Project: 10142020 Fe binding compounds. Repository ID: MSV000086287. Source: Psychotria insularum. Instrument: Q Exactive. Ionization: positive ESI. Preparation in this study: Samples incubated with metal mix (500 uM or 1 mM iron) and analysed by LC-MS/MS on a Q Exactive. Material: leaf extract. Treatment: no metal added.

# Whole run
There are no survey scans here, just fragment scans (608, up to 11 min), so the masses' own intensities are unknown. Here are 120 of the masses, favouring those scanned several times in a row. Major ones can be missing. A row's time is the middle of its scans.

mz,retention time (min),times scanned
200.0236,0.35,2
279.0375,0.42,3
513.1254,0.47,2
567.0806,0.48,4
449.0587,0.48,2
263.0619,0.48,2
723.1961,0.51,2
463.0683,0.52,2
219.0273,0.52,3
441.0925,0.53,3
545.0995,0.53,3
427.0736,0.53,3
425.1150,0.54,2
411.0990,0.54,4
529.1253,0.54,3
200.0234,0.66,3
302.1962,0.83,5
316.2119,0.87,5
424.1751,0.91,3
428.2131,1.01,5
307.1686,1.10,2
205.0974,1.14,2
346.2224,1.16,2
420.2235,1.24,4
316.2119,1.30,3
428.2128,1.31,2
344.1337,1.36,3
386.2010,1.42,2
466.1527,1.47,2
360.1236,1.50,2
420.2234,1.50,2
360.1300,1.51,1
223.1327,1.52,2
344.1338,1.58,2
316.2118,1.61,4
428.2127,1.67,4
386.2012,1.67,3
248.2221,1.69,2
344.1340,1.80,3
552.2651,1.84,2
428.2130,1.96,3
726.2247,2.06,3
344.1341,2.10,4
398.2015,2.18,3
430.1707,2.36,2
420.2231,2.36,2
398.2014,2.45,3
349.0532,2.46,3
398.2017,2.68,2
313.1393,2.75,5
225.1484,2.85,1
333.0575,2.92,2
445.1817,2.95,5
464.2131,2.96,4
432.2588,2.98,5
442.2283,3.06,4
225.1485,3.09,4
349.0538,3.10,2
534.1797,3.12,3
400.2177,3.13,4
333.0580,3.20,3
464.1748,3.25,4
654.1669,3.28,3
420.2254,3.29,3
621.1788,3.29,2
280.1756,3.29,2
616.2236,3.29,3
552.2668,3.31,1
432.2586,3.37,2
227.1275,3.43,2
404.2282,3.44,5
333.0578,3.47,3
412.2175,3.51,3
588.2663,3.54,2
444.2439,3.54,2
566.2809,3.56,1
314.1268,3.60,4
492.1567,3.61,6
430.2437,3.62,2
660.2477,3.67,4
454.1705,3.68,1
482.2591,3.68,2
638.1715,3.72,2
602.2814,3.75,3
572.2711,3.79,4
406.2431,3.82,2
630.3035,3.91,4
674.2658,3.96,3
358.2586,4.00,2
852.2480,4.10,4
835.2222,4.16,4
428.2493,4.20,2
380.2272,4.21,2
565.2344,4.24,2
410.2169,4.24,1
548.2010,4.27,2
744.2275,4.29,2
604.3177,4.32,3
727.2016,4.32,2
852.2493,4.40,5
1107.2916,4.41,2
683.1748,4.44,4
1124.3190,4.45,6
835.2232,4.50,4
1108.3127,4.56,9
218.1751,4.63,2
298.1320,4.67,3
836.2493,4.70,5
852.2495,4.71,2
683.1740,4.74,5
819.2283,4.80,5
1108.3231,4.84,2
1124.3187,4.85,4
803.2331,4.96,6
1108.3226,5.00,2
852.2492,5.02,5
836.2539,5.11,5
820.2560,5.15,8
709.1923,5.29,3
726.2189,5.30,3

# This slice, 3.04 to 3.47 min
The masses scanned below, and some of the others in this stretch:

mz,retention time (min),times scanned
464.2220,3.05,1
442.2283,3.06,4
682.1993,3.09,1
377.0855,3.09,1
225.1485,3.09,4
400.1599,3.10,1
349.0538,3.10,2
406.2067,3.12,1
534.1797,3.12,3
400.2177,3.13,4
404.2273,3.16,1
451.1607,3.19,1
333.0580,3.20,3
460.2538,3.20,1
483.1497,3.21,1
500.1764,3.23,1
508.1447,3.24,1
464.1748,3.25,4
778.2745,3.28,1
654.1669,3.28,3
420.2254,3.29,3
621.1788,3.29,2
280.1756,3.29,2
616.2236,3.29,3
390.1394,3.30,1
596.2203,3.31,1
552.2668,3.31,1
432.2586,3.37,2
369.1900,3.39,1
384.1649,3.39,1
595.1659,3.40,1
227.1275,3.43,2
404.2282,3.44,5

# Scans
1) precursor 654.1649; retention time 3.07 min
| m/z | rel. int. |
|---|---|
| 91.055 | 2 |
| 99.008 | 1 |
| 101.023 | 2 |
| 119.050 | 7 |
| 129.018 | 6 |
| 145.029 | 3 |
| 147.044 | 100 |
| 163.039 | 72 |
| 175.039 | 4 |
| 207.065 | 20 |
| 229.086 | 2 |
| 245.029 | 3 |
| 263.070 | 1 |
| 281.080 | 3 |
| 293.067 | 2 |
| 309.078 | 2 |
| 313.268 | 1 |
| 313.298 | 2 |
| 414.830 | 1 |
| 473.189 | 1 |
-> Tentative formulas, best first: C21H37NO20P+, score 0.20.

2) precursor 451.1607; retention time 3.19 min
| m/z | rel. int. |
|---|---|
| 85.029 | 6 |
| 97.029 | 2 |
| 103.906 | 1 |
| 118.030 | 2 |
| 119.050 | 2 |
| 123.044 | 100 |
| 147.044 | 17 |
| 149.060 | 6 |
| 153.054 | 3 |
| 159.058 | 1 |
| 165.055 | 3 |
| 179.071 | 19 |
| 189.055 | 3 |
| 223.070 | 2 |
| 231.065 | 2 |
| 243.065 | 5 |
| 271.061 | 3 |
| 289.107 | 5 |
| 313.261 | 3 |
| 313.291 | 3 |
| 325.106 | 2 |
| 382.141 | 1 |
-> Ion C22H27O10+, likely [M+H]+ of C22H26O10; structure open.
Chance of each structure for C22H26O10 [M+H]+: Auriculoside, COc1c(O)cc(C2CCc3ccc(O)cc3O2)cc1OC1OC(CO)C(O)C(O)C1O, p=0.12; none of these, p=0.88
Peak assignments: 289.107 C16H17O5+ loss of C6H10O5; 243.065 C14H11O4+; 179.071 C10H11O3+; 149.060 C9H9O2+; 147.044 C9H7O2+; 123.044 C7H7O2+; 85.029 C4H5O2+

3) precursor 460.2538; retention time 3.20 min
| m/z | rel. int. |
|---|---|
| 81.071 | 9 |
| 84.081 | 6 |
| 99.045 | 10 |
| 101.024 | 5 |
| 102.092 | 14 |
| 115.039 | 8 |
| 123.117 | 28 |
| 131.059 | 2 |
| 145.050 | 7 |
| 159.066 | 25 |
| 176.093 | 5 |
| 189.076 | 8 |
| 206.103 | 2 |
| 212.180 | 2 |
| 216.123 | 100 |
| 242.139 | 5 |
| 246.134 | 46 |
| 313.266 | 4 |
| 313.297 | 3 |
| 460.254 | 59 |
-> Ion C22H38NO9+, likely [M+H]+ of C22H37NO9; structure open.
Chance of each structure for C22H37NO9 [M+H]+: COC(=O)CCC(=O)OC1CC(C)(C)N(CCOC(=O)CCC(=O)OCCO)C(C)(C)C1 (in silico), p=0.20; none of these, p=0.80
Peak assignments: 460.254 C22H38NO9+ (precursor); 246.134 C11H20NO5+; 242.139 C12H20NO4+; 216.123 C10H18NO4+; 189.076 C8H13O5+; 176.093 C7H14NO4+; 159.066 C7H11O4+; 145.050 C6H9O4+; 123.117 C9H15+; 115.039 C5H7O3+; 102.092 C5H12NO+; 101.024 C4H5O3+; 99.045 C5H7O2+; 84.081 C5H10N+; 81.071 C6H9+

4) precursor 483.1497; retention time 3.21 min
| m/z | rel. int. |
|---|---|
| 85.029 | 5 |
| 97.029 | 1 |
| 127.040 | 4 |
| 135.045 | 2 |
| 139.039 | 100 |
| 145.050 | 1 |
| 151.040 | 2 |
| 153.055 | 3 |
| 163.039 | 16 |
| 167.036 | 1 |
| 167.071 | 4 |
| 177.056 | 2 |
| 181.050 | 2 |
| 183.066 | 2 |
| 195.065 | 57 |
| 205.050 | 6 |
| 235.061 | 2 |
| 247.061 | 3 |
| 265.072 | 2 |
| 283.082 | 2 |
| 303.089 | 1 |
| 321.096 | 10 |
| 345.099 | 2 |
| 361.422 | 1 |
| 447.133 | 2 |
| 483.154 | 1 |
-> Level 3: related to the [M+H]+ ion of Catechin 3-O-glucose, OCC1OC(OC2Cc3c(O)cc(O)cc3OC2c2ccc(O)c(O)c2)C(O)C(O)C1O, with +CH2O (+30.0106 Da). That gives C22H26O12 ([M+H]+). Treat the relationship as a lead only.
Peak assignments: 483.154 C22H27O12+ (precursor); 345.099 C18H17O7+ loss of C4H10O5; 321.096 C16H17O7+ loss of C6H10O5; 303.089 C16H15O6+ loss of C6H12O6; 283.082 C13H15O7+; 265.072 C13H13O6+; 247.061 C13H11O5+; 235.061 C12H11O5+; 205.050 C11H9O4+; 195.065 C10H11O4+; 183.066 C9H11O4+; 181.050 C9H9O4+; 177.056 C10H9O3+; 167.071 C9H11O3+; 163.039 C9H7O3+; 153.055 C8H9O3+; 151.040 C8H7O3+; 145.050 C6H9O4+; 139.039 C7H7O3+; 135.045 C8H7O2+; 127.040 C6H7O3+; 97.029 C5H5O2+; 85.029 C4H5O2+

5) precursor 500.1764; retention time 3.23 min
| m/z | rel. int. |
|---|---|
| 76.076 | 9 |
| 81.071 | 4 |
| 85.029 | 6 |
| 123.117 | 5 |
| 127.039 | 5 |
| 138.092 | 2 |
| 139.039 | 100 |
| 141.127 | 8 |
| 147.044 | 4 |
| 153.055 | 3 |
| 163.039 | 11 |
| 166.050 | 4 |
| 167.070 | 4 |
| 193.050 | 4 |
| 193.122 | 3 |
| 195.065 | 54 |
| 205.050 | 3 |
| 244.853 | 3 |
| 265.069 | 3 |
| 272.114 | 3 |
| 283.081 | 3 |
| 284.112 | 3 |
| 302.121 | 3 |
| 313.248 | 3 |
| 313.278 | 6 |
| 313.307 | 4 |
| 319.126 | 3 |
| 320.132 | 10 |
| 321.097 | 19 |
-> Appears at about the same time as scan 4, and the two masses fit one molecule, C22H26O12, as [M+H]+ there and [M+NH4]+ here. Tentatively 4'-Methylgallocatechin 3'-O-.beta.-glucopyranoside, COc1c(O)cc(C2Oc3cc(O)cc(O)c3CC2O)cc1OC1OC(CO)C(O)C(O)C1O or a related isomer (C22H26O12, [M+NH4]+). Class: Flavonoids.
Peak assignments: 321.097 C16H17O7+ loss of C6H13NO5; 195.065 C10H11O4+; 163.039 C9H7O3+; 147.044 C9H7O2+; 141.127 C9H17O+; 139.039 C7H7O3+; 127.039 C6H7O3+; 123.117 C9H15+; 85.029 C4H5O2+

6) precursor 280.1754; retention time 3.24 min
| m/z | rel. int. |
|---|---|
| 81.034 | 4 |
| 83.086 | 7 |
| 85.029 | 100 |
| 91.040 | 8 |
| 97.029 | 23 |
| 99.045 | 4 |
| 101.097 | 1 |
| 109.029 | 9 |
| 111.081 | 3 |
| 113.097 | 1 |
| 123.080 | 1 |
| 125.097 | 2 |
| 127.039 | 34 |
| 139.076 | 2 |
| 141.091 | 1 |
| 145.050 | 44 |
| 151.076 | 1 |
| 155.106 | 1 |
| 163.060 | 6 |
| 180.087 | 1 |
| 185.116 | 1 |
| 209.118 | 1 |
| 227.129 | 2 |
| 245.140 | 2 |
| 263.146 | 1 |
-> Tentatively CCC=CCCOC1OC(CO)C(O)C(O)C1O or a related isomer (C12H22O6, [M+NH4]+).
Peak assignments: 163.060 C6H11O5+ loss of C6H15NO; 145.050 C6H9O4+; 127.039 C6H7O3+; 109.029 C6H5O2+; 99.045 C5H7O2+; 97.029 C5H5O2+; 91.040 C3H7O3+ loss of C9H19NO3; 85.029 C4H5O2+; 83.086 C6H11+ loss of C6H15NO6; 81.034 C5H5O+

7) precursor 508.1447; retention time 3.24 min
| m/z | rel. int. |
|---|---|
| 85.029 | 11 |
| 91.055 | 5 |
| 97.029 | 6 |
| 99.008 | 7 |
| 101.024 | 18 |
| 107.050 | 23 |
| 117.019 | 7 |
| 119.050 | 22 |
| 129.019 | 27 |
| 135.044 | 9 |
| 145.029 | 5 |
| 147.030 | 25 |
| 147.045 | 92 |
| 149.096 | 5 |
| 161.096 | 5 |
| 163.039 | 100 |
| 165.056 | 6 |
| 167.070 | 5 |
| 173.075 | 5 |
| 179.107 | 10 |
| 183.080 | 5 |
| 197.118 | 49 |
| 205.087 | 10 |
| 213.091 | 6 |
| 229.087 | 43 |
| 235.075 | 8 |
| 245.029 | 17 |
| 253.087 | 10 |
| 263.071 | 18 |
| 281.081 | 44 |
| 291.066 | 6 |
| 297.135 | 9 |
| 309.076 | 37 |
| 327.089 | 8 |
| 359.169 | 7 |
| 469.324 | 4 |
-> Best ion formula, uncertain: C23H26NO12+.
Peak assignments: 327.089 C18H15O6+ loss of C5H11NO6; 309.076 C18H13O5+ loss of C5H13NO7; 297.135 C15H21O6+; 281.081 C17H13O4+; 263.071 C17H11O3+; 253.087 C16H13O3+; 245.029 C9H9O8+; 235.075 C16H11O2+; 229.087 C14H13O3+; 213.091 C14H13O2+; 205.087 C12H13O3+; 197.118 C11H17O3+; 179.107 C11H15O2+; 167.070 C9H11O3+; 163.039 C9H7O3+; 161.096 C11H13O+; 149.096 C10H13O+; 147.045 C9H7O2+; 147.030 C5H7O5+; 145.029 C9H5O2+; 135.044 C8H7O2+; 129.019 C5H5O4+; 119.050 C8H7O+; 117.019 C4H5O4+; 107.050 C7H7O+; 101.024 C4H5O3+; 99.008 C4H3O3+; 97.029 C5H5O2+; 91.055 C7H7+; 85.029 C4H5O2+

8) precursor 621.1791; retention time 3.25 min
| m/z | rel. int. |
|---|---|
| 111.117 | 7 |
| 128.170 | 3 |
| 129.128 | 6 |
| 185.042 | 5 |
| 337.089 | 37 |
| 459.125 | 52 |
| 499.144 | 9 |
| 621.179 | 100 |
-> Ion C27H34NaO15+, likely [M+Na]+ of C27H34O15; structure open.
Peak assignments: 621.179 C27H34NaO15+ (precursor); 459.125 C21H24NaO10+ loss of C6H10O5; 337.089 C14H18NaO8+; 185.042 C6H10NaO5+; 129.128 C8H17O+; 111.117 C8H15+

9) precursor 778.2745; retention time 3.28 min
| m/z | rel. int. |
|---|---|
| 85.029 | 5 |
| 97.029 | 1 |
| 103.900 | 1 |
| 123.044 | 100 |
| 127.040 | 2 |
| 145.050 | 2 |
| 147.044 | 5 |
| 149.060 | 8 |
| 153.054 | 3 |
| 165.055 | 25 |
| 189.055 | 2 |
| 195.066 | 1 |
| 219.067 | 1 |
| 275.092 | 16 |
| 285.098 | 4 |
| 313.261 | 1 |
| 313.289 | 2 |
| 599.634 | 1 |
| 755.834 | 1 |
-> Ion C33H48NO20+, likely [M+NH4]+ of C33H44O20; structure open. Class: Flavonoids.
Peak assignments: 275.092 C15H15O5+; 165.055 C9H9O3+; 149.060 C9H9O2+; 147.044 C9H7O2+; 123.044 C7H7O2+; 85.029 C4H5O2+

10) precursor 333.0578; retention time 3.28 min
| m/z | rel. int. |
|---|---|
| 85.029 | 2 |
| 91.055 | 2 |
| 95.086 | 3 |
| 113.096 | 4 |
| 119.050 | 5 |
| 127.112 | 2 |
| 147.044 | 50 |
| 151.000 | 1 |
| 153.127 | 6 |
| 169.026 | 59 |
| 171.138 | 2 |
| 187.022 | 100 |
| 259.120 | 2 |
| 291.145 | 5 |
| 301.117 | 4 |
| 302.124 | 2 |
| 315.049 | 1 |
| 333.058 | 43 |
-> Ion C14H14NaO8+, likely [M+Na]+ of C14H14O8; structure open. Class: Cinnamic acids and derivatives.
Chance of each structure for C14H14O8 [M+Na]+: Mono-trans-p-coumaroylmesotartaric acid, O=C(O)CC(O)C(OC(=O)C=Cc1ccc(O)cc1)C(=O)O, p=0.12; none of these, p=0.88
Peak assignments: 333.058 C14H14NaO8+ (precursor); 187.022 C5H8NaO6+ loss of C9H6O2; 169.026 C9H6NaO2+ loss of C5H8O6; 147.044 C9H7O2+ loss of C5H7NaO6; 119.050 C8H7O+

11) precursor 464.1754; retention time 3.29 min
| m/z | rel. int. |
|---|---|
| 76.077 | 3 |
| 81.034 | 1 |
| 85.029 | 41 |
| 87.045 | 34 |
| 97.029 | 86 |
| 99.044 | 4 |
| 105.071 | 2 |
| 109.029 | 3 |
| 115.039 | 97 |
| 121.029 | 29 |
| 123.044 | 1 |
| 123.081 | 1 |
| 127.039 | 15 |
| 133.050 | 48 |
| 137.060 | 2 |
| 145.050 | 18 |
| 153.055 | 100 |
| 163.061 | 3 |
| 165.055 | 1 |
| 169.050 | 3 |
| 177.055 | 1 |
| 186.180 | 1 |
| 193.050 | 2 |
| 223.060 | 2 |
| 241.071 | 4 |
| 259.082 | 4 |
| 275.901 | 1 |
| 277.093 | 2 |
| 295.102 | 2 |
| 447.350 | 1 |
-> Tentative: Gaultherin (C19H26O12, [M+NH4]+), c1cccc(C(=O)OC)c1OC1OC(COC2OCC(O)C(O)C2O)C(O)C(O)C1O, or a close isomer. (Organic oxygen compounds / Organooxygen compounds).
Peak assignments: 295.102 C11H19O9+ loss of C8H11NO3; 259.082 C11H15O7+; 241.071 C11H13O6+; 223.060 C11H11O5+; 193.050 C10H9O4+; 163.061 C6H11O5+; 153.055 C8H9O3+; 145.050 C6H9O4+; 133.050 C5H9O4+; 127.039 C6H7O3+; 121.029 C7H5O2+; 115.039 C5H7O3+; 109.029 C6H5O2+; 99.044 C5H7O2+; 97.029 C5H5O2+; 87.045 C4H7O2+; 85.029 C4H5O2+

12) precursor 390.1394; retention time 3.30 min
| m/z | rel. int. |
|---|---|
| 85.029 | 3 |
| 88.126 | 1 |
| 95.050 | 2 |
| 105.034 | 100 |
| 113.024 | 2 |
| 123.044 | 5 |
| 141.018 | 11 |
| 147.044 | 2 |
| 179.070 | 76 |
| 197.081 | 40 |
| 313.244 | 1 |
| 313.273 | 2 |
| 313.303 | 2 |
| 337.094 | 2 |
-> Ion C16H24NO10+, likely [M+NH4]+ of C16H20O10; structure open. Class: Organooxygen compounds.
Peak assignments: 197.081 C10H13O4+ loss of C6H11NO6; 179.070 C10H11O3+; 141.018 C6H5O4+; 123.044 C7H7O2+; 105.034 C7H5O+

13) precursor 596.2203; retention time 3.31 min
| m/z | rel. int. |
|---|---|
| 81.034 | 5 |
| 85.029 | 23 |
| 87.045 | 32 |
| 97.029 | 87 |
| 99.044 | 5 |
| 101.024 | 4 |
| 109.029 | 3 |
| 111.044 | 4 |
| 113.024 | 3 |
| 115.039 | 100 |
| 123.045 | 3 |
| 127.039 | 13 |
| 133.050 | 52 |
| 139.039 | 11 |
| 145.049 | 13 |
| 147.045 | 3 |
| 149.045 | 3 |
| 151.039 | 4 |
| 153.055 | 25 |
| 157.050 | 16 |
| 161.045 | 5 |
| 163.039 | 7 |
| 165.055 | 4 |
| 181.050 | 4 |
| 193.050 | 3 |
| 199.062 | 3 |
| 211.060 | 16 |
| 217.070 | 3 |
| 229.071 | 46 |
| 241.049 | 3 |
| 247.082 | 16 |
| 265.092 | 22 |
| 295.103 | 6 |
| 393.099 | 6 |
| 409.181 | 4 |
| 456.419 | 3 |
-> Ion C24H38NO16+, likely [M+NH4]+ of C24H34O16; structure open.
Peak assignments: 295.103 C11H19O9+; 265.092 C10H17O8+; 247.082 C10H15O7+; 229.071 C10H13O6+; 211.060 C10H11O5+; 181.050 C9H9O4+; 163.039 C9H7O3+; 161.045 C6H9O5+; 157.050 C7H9O4+; 153.055 C8H9O3+; 145.049 C6H9O4+; 139.039 C7H7O3+; 133.050 C5H9O4+; 127.039 C6H7O3+; 115.039 C5H7O3+; 111.044 C6H7O2+; 99.044 C5H7O2+; 97.029 C5H5O2+; 87.045 C4H7O2+; 85.029 C4H5O2+; 81.034 C5H5O+

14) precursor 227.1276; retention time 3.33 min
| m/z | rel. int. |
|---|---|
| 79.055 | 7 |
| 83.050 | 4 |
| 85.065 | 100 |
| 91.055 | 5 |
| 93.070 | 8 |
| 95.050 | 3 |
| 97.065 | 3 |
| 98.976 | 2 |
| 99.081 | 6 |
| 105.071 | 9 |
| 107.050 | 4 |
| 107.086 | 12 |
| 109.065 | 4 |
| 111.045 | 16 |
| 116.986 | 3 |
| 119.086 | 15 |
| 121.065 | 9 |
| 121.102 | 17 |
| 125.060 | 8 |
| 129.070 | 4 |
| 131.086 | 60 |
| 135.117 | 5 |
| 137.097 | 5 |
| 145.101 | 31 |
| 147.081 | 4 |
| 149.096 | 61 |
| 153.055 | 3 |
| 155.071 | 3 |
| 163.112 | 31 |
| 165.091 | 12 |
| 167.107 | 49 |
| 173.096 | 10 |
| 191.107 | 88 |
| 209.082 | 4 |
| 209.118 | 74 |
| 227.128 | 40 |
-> Tentative: 12-hydroxyjasmonic acid (C12H18O4, [M+H]+), OC(=O)CC1CCC(=O)C1CC=CCCO, or a close isomer. Compound class: Lipids and lipid-like molecules / Fatty Acyls.
Peak assignments: 227.128 C12H19O4+ (precursor); 209.118 C12H17O3+ loss of H2O; 191.107 C12H15O2+ loss of 2 H2O; 173.096 C12H13O+ loss of 3 H2O; 167.107 C10H15O2+ loss of C2H4O2; 165.091 C10H13O2+ loss of C2H6O2; 163.112 C11H15O+ loss of CH2O2 + H2O; 155.071 C8H11O3+ loss of C4H8O; 153.055 C8H9O3+ loss of C4H10O; 149.096 C10H13O+ loss of C2H6O3; 147.081 C10H11O+; 145.101 C11H13+; 137.097 C9H13O+ loss of C3H6O3; 135.117 C10H15+ loss of C2H4O4; 131.086 C10H11+; 129.070 C10H9+; 125.060 C7H9O2+ loss of C5H10O2; 121.102 C9H13+ loss of C3H6O4; 121.065 C8H9O+ loss of C4H10O3; 119.086 C9H11+ loss of C3H8O4; 111.045 C6H7O2+ loss of C6H12O2; 109.065 C7H9O+ loss of C5H10O3; 107.086 C8H11+ loss of C4H8O4; 107.050 C7H7O+ loss of C5H12O3; 105.071 C8H9+ loss of C4H10O4; 97.065 C6H9O+ loss of C6H10O3; 95.050 C6H7O+ loss of C6H12O3; 93.070 C7H9+ loss of C5H10O4; 91.055 C7H7+ loss of C5H12O4; 85.065 C5H9O+ loss of C7H10O3; 83.050 C5H7O+ loss of C7H12O3; 79.055 C6H7+ loss of C6H12O4

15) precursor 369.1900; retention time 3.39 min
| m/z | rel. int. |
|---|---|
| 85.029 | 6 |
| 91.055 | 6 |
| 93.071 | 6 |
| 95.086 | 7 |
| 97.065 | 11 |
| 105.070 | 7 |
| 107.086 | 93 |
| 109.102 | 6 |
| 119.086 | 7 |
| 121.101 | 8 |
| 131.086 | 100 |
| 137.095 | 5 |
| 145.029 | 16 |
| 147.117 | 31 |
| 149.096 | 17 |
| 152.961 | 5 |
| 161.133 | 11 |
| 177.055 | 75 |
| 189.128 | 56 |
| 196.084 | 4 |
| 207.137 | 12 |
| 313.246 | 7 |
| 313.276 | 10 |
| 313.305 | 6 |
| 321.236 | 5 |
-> The ion is C19H29O7+. Class: Prenol lipids.
Chance of each structure for C19H30O8 [M+H-H2O]+: Citroside A, CC(=O)C=C=C1C(C)(C)CC(O)CC1(C)OC1OC(CO)C(O)C(O)C1O, p=0.06; CC(=O)CCC1=C(C)C(=O)C(OC2OC(CO)C(O)C(O)C2O)CC1(C)C, p=0.06; none of these, p=0.88
Peak assignments: 189.128 C13H17O+ loss of C6H12O6; 177.055 C10H9O3+ loss of C9H20O4; 161.133 C12H17+; 149.096 C10H13O+; 147.117 C11H15+; 145.029 C9H5O2+; 131.086 C10H11+; 121.101 C9H13+; 119.086 C9H11+; 109.102 C8H13+; 107.086 C8H11+; 105.070 C8H9+; 97.065 C6H9O+; 95.086 C7H11+; 93.071 C7H9+; 91.055 C7H7+; 85.029 C4H5O2+

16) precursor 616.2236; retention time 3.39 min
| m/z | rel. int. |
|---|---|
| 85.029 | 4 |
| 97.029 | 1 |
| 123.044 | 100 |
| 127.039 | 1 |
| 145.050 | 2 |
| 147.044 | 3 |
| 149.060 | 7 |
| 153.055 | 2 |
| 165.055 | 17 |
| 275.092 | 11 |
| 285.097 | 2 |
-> Comes out with scan 8, and together they fit one molecule, C27H34O15, as [M+Na]+ there and [M+NH4]+ here. The ion is then C27H38NO15+.
Chance of each structure for C27H34O15 [M+NH4]+: OCC1OC(Oc2ccc3c(c2)OC(c2ccc(O)c(OC4OC(CO)C(O)C(O)C4O)c2)C(O)C3)C(O)C(O)C1O (in silico), p=0.09; OCC1OC(Oc2ccc3c(c2)OC(c2ccc(OC4OC(CO)C(O)C(O)C4O)c(O)c2)C(O)C3)C(O)C(O)C1O (in silico), p=0.03; none of these, p=0.88
Peak assignments: 275.092 C15H15O5+; 165.055 C9H9O3+; 149.060 C9H9O2+; 123.044 C7H7O2+; 85.029 C4H5O2+

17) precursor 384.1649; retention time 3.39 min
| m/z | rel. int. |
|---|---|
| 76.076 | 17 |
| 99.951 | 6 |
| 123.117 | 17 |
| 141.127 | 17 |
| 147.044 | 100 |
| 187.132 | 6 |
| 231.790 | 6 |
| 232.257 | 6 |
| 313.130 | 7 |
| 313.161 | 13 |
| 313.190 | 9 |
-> Best ion formula, uncertain: C18H26NO8+.
Chance of each structure for C18H22O8 [M+NH4]+: CCOC1(C(=O)O)CC(O)C(O)C(OC(=O)C=Cc2ccc(O)cc2)C1, p=0.11; CCOC(=O)C1(O)CC(O)C(O)C(OC(=O)C=Cc2ccc(O)cc2)C1, p=0.06; O=C(O)CCC1(O)CC(O)C(O)C(OC(=O)C=Cc2ccc(O)cc2)C1, p=0.05; CCOC(=O)C1(O)CC(O)C(OC(=O)C=Cc2ccc(O)cc2)C(O)C1 (in silico), p=0.04; none of these, p=0.74
Peak assignments: 313.130 C15H21O7+ loss of C3H5NO; 147.044 C9H7O2+; 141.127 C9H17O+; 123.117 C9H15+

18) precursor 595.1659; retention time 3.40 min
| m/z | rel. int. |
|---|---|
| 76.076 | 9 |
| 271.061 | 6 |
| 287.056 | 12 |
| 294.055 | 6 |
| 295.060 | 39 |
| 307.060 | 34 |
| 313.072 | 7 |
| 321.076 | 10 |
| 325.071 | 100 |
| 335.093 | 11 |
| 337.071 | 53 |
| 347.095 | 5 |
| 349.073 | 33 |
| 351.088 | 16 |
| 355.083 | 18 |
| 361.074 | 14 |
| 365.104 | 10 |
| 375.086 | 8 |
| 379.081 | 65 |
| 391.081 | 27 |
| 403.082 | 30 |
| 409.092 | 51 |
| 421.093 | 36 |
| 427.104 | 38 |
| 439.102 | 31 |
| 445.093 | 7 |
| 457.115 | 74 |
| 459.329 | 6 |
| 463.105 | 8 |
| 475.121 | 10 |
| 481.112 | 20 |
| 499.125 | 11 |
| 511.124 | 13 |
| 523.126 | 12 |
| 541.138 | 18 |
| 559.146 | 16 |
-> Neutral formula C27H30O15 ([M+H]+); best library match Vicenin 2, SMILES C1(O)C(c2c(O)c(C3OC(CO)C(O)C(O)C3O)c3oc(-c4ccc(O)cc4)cc(=O)c3c2O)OC(CO)C(O)C1O. The isomer 5,7-dihydroxy-3-(4-hydroxyphenyl)-6,8-bis[3,4,5-trihydroxy-6-(hydroxymethyl)oxan-2-yl]chromen-4-one (O=c1c(-c2ccc(O)cc2)coc2c(C3OC(CO)C(O)C(O)C3O)c(O)c(C3OC(CO)C(O)C(O)C3O)c(O)c12) fits about as well. Belongs to Flavonoids.
Peak assignments: 559.146 C27H27O13+ loss of 2 H2O; 541.138 C27H25O12+ loss of 3 H2O; 523.126 C27H23O11+; 511.124 C26H23O11+; 499.125 C25H23O11+; 481.112 C25H21O10+; 463.105 C25H19O9+; 457.115 C23H21O10+ loss of C4H10O5; 445.093 C25H17O8+; 427.104 C22H19O9+ loss of C5H12O6; 365.104 C21H17O6+; 355.083 C19H15O7+; 337.071 C19H13O6+; 325.071 C18H13O6+; 313.072 C17H13O6+; 307.060 C18H11O5+; 295.060 C17H11O5+; 287.056 C15H11O6+

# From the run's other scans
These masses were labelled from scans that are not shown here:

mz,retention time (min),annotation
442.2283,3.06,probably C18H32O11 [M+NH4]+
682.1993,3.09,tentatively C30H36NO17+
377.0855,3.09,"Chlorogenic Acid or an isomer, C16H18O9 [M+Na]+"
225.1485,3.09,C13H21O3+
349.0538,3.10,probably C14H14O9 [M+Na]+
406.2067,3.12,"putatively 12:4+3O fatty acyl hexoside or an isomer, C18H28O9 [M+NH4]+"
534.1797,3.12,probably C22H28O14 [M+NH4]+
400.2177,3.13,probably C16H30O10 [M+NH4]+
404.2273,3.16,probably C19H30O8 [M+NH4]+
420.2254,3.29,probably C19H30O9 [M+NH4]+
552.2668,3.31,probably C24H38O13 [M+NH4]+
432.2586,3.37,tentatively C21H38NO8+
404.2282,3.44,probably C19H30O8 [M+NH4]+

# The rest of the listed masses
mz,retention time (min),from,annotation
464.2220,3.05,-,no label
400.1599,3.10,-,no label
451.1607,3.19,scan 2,probably C22H26O10 [M+H]+
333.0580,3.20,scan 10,probably C14H14O8 [M+Na]+
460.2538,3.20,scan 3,probably C22H37NO9 [M+H]+
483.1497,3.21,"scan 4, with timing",probably [M+H]+ of the molecule that gives 500.1764 (C22H26O12)
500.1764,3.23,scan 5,"tentatively 4'-Methylgallocatechin 3'-O-.beta.-glucopyranoside or an isomer, C22H26O12 [M+NH4]+"
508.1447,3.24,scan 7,tentatively C23H26NO12+
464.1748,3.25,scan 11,"tentatively Gaultherin or an isomer, C19H26O12 [M+NH4]+"
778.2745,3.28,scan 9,probably C33H44O20 [M+NH4]+
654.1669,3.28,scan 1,no label
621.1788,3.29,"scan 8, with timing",probably [M+Na]+ of the molecule that gives 616.2236 (C27H34O15)
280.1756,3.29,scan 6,"tentatively CCC=CCCOC1OC(CO)C(O)C(O)C1O or an isomer, C12H22O6 [M+NH4]+"
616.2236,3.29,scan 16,probably C27H34O15 [M+NH4]+
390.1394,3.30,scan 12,probably C16H20O10 [M+NH4]+
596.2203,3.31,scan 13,probably C24H34O16 [M+NH4]+
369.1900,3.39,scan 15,C19H29O7+
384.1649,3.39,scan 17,tentatively C18H26NO8+
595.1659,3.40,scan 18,"putatively Vicenin 2 or an isomer, C27H30O15 [M+H]+"
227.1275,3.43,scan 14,"tentatively 12-hydroxyjasmonic acid or an isomer, C12H18O4 [M+H]+"

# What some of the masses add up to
- At 3.23 min, 2 masses probably come from one molecule, tentatively 4'-Methylgallocatechin 3'-O-.beta.-glucopyranoside or an isomer (C22H26O12): 500.1764 [M+NH4]+ and 483.1497 [M+H]+.
- At 3.29 min, 2 masses probably come from one molecule, C27H34O15: 616.2236 [M+NH4]+ and 621.1788 [M+Na]+.